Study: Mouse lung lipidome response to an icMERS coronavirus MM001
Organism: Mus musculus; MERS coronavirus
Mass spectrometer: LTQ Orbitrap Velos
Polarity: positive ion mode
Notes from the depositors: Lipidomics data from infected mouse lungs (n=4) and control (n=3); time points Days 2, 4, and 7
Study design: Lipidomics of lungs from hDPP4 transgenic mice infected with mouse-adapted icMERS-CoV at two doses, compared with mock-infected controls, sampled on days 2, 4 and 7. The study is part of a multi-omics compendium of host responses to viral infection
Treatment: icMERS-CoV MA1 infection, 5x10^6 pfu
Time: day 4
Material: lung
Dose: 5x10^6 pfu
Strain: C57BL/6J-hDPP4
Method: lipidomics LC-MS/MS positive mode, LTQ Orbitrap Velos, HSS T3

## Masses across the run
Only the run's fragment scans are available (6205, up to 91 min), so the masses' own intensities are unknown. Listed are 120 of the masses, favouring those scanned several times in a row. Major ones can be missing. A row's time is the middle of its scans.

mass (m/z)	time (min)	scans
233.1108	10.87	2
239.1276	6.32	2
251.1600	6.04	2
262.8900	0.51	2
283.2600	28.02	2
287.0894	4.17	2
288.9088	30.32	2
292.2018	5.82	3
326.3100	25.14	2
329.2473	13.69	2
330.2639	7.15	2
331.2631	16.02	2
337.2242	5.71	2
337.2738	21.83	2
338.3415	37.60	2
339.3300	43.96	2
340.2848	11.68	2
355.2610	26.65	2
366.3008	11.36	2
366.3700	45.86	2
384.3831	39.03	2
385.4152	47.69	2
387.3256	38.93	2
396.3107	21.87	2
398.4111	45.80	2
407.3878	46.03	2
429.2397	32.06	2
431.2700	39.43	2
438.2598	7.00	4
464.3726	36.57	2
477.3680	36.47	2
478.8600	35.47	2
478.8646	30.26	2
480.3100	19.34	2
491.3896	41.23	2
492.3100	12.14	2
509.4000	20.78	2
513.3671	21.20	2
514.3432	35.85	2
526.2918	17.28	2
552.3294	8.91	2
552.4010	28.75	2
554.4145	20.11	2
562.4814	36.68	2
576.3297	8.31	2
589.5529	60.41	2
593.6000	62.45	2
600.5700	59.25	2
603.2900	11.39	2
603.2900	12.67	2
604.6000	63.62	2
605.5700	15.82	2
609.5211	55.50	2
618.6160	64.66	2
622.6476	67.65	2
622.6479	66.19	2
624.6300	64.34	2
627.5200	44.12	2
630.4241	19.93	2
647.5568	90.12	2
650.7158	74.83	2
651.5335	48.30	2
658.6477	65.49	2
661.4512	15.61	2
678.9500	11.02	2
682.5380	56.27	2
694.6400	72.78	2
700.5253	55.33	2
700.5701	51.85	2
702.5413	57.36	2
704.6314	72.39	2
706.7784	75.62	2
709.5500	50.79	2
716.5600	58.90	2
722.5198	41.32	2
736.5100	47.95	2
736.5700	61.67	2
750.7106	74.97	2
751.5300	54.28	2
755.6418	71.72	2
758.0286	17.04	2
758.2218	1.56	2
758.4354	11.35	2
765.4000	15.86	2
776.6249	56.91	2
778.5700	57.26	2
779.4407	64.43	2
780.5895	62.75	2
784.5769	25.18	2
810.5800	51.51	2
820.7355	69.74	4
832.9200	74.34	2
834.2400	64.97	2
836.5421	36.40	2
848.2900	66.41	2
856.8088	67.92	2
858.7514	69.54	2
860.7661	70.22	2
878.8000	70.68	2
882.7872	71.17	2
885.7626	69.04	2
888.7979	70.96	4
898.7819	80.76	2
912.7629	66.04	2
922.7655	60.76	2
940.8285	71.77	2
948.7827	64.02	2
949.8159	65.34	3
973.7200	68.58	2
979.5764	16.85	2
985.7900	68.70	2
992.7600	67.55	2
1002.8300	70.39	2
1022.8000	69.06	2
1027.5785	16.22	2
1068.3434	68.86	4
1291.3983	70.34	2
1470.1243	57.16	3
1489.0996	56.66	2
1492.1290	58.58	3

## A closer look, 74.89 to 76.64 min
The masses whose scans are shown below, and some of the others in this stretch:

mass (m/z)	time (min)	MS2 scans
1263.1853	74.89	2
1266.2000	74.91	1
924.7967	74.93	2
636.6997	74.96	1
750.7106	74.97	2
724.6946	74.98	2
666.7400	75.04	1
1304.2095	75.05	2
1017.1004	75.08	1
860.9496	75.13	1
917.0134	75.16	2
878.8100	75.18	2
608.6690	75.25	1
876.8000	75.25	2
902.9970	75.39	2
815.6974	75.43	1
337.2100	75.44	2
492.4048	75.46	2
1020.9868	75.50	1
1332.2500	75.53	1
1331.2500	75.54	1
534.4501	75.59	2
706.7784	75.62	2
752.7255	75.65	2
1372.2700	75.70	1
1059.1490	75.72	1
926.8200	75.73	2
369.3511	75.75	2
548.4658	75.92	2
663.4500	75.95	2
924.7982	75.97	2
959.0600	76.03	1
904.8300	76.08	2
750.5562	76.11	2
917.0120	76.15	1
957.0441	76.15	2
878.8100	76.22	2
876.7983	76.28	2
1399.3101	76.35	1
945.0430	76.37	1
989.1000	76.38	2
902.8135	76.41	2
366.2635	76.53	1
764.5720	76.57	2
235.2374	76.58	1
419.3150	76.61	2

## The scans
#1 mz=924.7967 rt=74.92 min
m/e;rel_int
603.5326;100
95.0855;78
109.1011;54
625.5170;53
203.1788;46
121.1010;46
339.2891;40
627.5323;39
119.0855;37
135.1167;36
[M+NH4]+ of TG 56:6, C59H102O6 (rule-based lipid annotation).
Peaks:
627.5323 C41H71O4+
625.5170 C41H69O4+
603.5326 C39H71O4+
339.2891 C21H39O3+
203.1788 C15H23+
135.1167 C10H15+
121.1010 C9H13+
119.0855 C9H11+
109.1011 C8H13+
95.0855 C7H11+

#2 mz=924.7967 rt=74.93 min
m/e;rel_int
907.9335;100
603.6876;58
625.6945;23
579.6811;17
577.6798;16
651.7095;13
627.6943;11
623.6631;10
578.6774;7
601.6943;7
Tentative composition C59H106NO6+.

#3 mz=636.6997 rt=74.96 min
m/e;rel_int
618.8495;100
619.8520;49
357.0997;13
Tentative composition C43H90NO+.

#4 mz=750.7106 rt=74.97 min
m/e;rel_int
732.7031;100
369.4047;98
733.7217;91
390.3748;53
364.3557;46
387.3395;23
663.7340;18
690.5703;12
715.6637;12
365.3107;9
Tentative composition C51H92NO2+.

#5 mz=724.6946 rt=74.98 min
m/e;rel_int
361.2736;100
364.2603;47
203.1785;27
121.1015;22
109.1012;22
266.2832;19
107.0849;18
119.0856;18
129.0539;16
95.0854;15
Tentative composition C49H90NO2+.

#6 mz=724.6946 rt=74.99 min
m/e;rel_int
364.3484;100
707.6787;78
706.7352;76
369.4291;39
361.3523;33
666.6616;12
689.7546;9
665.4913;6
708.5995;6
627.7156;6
Tentative composition C49H90NO2+.

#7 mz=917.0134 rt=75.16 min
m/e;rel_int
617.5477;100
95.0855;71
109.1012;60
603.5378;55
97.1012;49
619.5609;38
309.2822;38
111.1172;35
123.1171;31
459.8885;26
Fragments with one fitting formula: 123.1171 C9H15+, 111.1172 C8H15+, 109.1012 C8H13+, 97.1012 C7H13+, 95.0855 C7H11+.

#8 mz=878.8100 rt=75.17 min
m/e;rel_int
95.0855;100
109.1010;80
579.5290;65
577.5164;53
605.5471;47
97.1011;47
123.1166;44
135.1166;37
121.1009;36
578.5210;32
Level 3: TG 52:1 | C55H104O6 | [M+NH4]+.
Peaks:
605.5471 C39H73O4+
577.5164 C37H69O4+
135.1166 C10H15+
123.1166 C9H15+
121.1009 C9H13+
109.1010 C8H13+
97.1011 C7H13+
95.0855 C7H11+

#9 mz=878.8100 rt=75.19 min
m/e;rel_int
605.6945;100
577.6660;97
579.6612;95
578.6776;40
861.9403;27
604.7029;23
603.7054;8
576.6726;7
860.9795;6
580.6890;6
Tentative composition C55H108NO6+.
Peaks:
605.6945 C43H89+
577.6660 C41H85+

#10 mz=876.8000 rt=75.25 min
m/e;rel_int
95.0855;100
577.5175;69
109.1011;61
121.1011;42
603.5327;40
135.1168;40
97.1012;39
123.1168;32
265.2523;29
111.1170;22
[M+NH4]+ of TG 52:2, C55H102O6 (rule-based lipid annotation).
Peaks:
603.5327 C39H71O4+
577.5175 C37H69O4+
265.2523 C18H33O+
135.1168 C10H15+
123.1168 C9H15+
121.1011 C9H13+
111.1170 C8H15+
109.1011 C8H13+
97.1012 C7H13+
95.0855 C7H11+

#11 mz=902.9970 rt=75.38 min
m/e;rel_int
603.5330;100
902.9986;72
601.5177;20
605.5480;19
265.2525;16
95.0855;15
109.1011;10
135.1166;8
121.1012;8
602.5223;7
Fragments with one fitting formula: 135.1166 C10H15+, 121.1012 C9H13+, 109.1011 C8H13+, 95.0855 C7H11+.

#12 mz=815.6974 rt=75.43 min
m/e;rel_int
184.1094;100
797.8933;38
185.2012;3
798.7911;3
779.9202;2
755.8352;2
Likely the lipid SM 42:1;O2 (C47H96N2O6P, [M]+). (p = 0.72).
Peaks:
184.1094 C6H19NO3P+

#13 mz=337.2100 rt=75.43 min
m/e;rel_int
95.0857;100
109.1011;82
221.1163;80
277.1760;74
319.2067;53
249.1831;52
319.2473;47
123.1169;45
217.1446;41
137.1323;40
Fragments with one fitting formula: 137.1323 C10H17+, 123.1169 C9H15+, 109.1011 C8H13+, 95.0857 C7H11+.

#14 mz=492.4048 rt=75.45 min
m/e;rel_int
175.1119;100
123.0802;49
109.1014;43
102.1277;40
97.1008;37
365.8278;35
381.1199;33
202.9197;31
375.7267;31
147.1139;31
Tentative composition C30H54NO4+. This scan alone may not settle the call.

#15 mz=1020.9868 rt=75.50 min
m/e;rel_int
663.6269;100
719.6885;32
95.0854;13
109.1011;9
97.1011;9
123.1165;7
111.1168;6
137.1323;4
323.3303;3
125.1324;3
[M+NH4]+ of TG 62:0, C65H126O6 (rule-based lipid annotation).
Peaks:
719.6885 C47H91O4+
663.6269 C43H83O4+
123.1165 C9H15+
111.1168 C8H15+
109.1011 C8H13+
97.1011 C7H13+
95.0854 C7H11+

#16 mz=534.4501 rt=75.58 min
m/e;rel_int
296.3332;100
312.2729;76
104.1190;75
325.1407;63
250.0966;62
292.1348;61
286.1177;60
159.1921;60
Tentative composition C33H60NO4+. This scan alone may not settle the call.

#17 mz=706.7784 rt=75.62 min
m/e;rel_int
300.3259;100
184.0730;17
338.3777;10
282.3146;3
Candidate ion formulas, none certain: C48H100NO+, score 0.56. Assuming C48H100NO+: fragment formulas: 338.3777 C23H48N+, 300.3259 C19H42NO+.

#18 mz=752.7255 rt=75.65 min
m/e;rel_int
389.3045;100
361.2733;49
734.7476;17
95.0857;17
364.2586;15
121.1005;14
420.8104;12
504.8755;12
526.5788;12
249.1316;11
Tentative composition C51H94NO2+.

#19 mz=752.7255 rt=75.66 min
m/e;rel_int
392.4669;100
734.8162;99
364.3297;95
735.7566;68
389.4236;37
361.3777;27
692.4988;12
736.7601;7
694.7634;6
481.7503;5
Tentative composition C51H94NO2+.

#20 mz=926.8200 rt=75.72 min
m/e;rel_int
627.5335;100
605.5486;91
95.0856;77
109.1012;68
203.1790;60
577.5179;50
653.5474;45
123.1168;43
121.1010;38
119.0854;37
Lipid: TG 56:5 (C59H104O6, [M+NH4]+).
Peaks:
653.5474 C43H73O4+
627.5335 C41H71O4+
605.5486 C39H73O4+
577.5179 C37H69O4+
203.1790 C15H23+
123.1168 C9H15+
121.1010 C9H13+
119.0854 C9H11+
109.1012 C8H13+
95.0856 C7H11+

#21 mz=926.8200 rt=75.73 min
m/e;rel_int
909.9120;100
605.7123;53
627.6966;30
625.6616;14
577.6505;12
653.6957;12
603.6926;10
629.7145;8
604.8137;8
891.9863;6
The ion is C59H108NO6+. This scan alone may not settle the call.

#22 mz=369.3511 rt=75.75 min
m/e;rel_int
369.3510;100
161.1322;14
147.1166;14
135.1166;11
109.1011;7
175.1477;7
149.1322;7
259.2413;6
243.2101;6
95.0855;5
The ion is C27H45+. (p = 1.00). Likely class: Steroids and steroid derivatives.
Peaks:
369.3510 C27H45+ (precursor)
259.2413 C19H31+ (loss of C8H14)
243.2101 C18H27+ (loss of C9H18)
175.1477 C13H19+ (loss of C14H26)
161.1322 C12H17+
149.1322 C11H17+
147.1166 C11H15+
135.1166 C10H15+
109.1011 C8H13+
95.0855 C7H11+

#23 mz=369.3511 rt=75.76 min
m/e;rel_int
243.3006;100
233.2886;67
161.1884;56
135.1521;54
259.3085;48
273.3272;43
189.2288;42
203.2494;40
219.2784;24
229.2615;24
The ion is C27H45+. This scan alone may not settle the call. Much of the strong signal is not assigned to this ion.

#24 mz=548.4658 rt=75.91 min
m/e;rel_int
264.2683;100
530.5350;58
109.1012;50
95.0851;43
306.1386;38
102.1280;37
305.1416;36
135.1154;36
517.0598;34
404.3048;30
Tentative composition C34H62NO4+.

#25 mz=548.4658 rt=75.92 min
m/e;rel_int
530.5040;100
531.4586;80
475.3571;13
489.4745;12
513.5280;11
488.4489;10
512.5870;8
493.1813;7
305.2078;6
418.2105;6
Tentative composition C34H62NO4+.

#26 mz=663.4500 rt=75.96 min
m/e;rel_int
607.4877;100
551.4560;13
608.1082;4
The ion is C42H64O4P+. This scan alone may not settle the call. Much of the strong signal is not assigned to this ion.

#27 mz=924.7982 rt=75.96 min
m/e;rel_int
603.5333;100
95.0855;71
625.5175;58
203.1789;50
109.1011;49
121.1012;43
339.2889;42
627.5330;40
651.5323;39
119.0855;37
triacylglycerol; TG 56:6; C59H102O6; [M+NH4]+.
Peaks:
651.5323 C43H71O4+
627.5330 C41H71O4+
625.5175 C41H69O4+
603.5333 C39H71O4+
339.2889 C21H39O3+
203.1789 C15H23+
121.1012 C9H13+
119.0855 C9H11+
109.1011 C8H13+
95.0855 C7H11+

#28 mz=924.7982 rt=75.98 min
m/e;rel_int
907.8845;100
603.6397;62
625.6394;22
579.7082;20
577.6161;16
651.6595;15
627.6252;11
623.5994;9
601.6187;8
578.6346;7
Tentative composition C59H106NO6+. (p = 0.81). Likely class: Glycerolipids.
Peaks:
651.6595 C43H87O3+
627.6252 C40H83O4+
623.5994 C40H79O4+
603.6397 C42H83O+

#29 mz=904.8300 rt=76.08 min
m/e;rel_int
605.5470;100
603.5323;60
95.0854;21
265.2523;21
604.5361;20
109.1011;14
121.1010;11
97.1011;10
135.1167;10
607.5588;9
Lipid: TG 54:2 (C57H106O6, [M+NH4]+).
Peaks:
605.5470 C39H73O4+
603.5323 C39H71O4+
265.2523 C18H33O+
135.1167 C10H15+
121.1010 C9H13+
109.1011 C8H13+
97.1011 C7H13+
95.0854 C7H11+

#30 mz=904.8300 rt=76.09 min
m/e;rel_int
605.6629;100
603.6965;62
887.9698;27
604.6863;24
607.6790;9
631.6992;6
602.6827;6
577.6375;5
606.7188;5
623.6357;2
The ion is C57H110NO6+. (p = 0.97).
Peaks:
607.6790 C42H87O+
605.6629 C42H85O+

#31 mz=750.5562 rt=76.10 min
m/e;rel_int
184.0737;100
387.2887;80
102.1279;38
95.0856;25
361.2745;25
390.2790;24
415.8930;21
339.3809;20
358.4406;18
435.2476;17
Candidate ion formulas, none certain: C40H82NO7P2+, score 0.22. Fragments with one fitting formula: 102.1279 C6H16N+, 95.0856 C7H11+.

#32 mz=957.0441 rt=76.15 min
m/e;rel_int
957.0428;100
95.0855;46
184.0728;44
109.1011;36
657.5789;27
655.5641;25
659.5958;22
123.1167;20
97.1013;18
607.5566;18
Fragments with one fitting formula: 123.1167 C9H15+, 109.1011 C8H13+, 97.1013 C7H13+, 95.0855 C7H11+.

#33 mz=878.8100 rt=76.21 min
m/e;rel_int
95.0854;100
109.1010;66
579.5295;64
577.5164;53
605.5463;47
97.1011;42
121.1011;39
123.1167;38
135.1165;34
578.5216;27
[M+NH4]+ of TG 52:1, C55H104O6 (rule-based lipid annotation).
Peaks:
605.5463 C39H73O4+
577.5164 C37H69O4+
135.1165 C10H15+
123.1167 C9H15+
121.1011 C9H13+
109.1010 C8H13+
97.1011 C7H13+
95.0854 C7H11+

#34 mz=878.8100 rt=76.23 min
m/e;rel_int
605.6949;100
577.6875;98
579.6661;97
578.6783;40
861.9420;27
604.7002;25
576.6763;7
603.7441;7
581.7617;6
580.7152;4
The ion is C55H108NO6+. This scan alone may not settle the call.

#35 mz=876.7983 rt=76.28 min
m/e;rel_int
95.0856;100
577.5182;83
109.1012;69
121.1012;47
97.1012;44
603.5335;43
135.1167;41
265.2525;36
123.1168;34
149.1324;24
Lipid: TG 52:2 (C55H102O6, [M+NH4]+). Sum composition; the individual chains are not resolved.
Peaks:
603.5335 C39H71O4+
577.5182 C37H69O4+
265.2525 C18H33O+
149.1324 C11H17+
135.1167 C10H15+
123.1168 C9H15+
121.1012 C9H13+
109.1012 C8H13+
97.1012 C7H13+
95.0856 C7H11+

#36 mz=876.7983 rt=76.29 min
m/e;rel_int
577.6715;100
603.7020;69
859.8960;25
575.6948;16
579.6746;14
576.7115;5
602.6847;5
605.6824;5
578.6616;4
Tentative composition C55H106NO6+.

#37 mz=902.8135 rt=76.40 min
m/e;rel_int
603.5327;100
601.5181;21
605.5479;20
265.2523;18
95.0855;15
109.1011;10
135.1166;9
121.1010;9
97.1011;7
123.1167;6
Level 3: TG 54:3 | C57H104O6 | [M+NH4]+.
Peaks:
605.5479 C39H73O4+
603.5327 C39H71O4+
601.5181 C39H69O4+
265.2523 C18H33O+
135.1166 C10H15+
123.1167 C9H15+
121.1010 C9H13+
109.1011 C8H13+
97.1011 C7H13+
95.0855 C7H11+

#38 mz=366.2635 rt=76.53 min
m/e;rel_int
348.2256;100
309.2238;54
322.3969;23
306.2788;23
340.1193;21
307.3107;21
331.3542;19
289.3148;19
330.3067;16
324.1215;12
Tentative composition C21H36NO4+. Much of the strong signal is not assigned to this ion.

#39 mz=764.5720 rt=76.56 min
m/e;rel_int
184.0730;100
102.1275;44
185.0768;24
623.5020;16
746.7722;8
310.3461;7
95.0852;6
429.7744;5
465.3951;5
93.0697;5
Fragments with one fitting formula: 102.1275 C6H16N+, 95.0852 C7H11+.

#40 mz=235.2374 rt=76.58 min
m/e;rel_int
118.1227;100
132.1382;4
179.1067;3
The ion is C12H31N2O2+. (p = 0.97).
Peaks:
132.1382 C7H18NO+ (loss of C5H13NO)
118.1227 C6H16NO+ (loss of C6H15NO)

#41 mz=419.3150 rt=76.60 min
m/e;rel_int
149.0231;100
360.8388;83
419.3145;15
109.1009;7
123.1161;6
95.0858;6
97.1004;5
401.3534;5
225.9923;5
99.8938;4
Ion C26H43O4+, likely [M+H]+ of C26H42O4; structure open. This scan alone may not settle the call. (p = 0.80).
Peaks:
419.3145 C26H43O4+ (precursor)
149.0231 C8H5O3+
123.1161 C9H15+
109.1009 C8H13+
97.1004 C7H13+
95.0858 C7H11+

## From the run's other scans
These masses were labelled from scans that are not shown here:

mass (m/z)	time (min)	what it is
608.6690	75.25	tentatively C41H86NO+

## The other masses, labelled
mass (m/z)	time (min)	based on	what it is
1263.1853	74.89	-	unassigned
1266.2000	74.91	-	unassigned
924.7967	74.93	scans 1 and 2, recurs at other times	TG 56:6, C59H102O6 [M+NH4]+ (perhaps background, or a peak's tail)
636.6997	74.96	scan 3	tentatively C43H90NO+
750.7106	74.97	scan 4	tentatively C51H92NO2+
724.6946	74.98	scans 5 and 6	tentatively C49H90NO2+
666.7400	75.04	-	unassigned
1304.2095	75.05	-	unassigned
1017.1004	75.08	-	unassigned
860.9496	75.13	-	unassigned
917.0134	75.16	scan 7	unassigned
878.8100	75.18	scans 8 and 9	TG 52:1, C55H104O6 [M+NH4]+
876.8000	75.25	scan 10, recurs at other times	TG 52:2, C55H102O6 [M+NH4]+ (perhaps background, or a peak's tail)
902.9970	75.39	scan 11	unassigned
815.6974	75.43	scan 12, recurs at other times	likely SM 42:1;O2, C47H96N2O6P [M]+ (perhaps background, or a peak's tail)
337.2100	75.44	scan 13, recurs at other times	unassigned (perhaps background, or a peak's tail)
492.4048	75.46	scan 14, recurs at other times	tentatively C30H54NO4+ (perhaps background, or a peak's tail)
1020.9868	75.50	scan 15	TG 62:0, C65H126O6 [M+NH4]+
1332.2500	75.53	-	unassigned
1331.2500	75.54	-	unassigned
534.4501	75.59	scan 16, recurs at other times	tentatively C33H60NO4+ (perhaps background, or a peak's tail)
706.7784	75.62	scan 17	unassigned
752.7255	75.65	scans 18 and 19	tentatively C51H94NO2+
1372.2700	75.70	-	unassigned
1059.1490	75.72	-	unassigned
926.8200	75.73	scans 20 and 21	TG 56:5, C59H104O6 [M+NH4]+
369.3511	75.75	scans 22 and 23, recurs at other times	C27H45+ (perhaps background, or a peak's tail)
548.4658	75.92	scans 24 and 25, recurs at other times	tentatively C34H62NO4+ (perhaps background, or a peak's tail)
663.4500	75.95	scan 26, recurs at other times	probably C42H64O4P+ (the spectrum may be mixed) (perhaps background, or a peak's tail)
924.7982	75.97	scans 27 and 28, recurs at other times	TG 56:6, C59H102O6 [M+NH4]+ (perhaps background, or a peak's tail)
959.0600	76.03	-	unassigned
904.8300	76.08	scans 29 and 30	TG 54:2, C57H106O6 [M+NH4]+
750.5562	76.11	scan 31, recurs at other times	unassigned (perhaps background, or a peak's tail)
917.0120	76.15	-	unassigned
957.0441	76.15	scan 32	unassigned
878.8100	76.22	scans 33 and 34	TG 52:1, C55H104O6 [M+NH4]+
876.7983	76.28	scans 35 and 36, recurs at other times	TG 52:2, C55H102O6 [M+NH4]+ (perhaps background, or a peak's tail)
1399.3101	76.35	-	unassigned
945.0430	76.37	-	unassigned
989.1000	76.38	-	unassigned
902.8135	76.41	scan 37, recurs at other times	TG 54:3, C57H104O6 [M+NH4]+ (perhaps background, or a peak's tail)
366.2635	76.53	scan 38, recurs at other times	tentatively C21H36NO4+ (the spectrum may be mixed) (perhaps background, or a peak's tail)
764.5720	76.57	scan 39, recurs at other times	unassigned (perhaps background, or a peak's tail)
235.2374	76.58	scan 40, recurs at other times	C12H31N2O2+ (perhaps background, or a peak's tail)
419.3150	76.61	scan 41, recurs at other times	probably C26H42O4 [M+H]+ (perhaps background, or a peak's tail)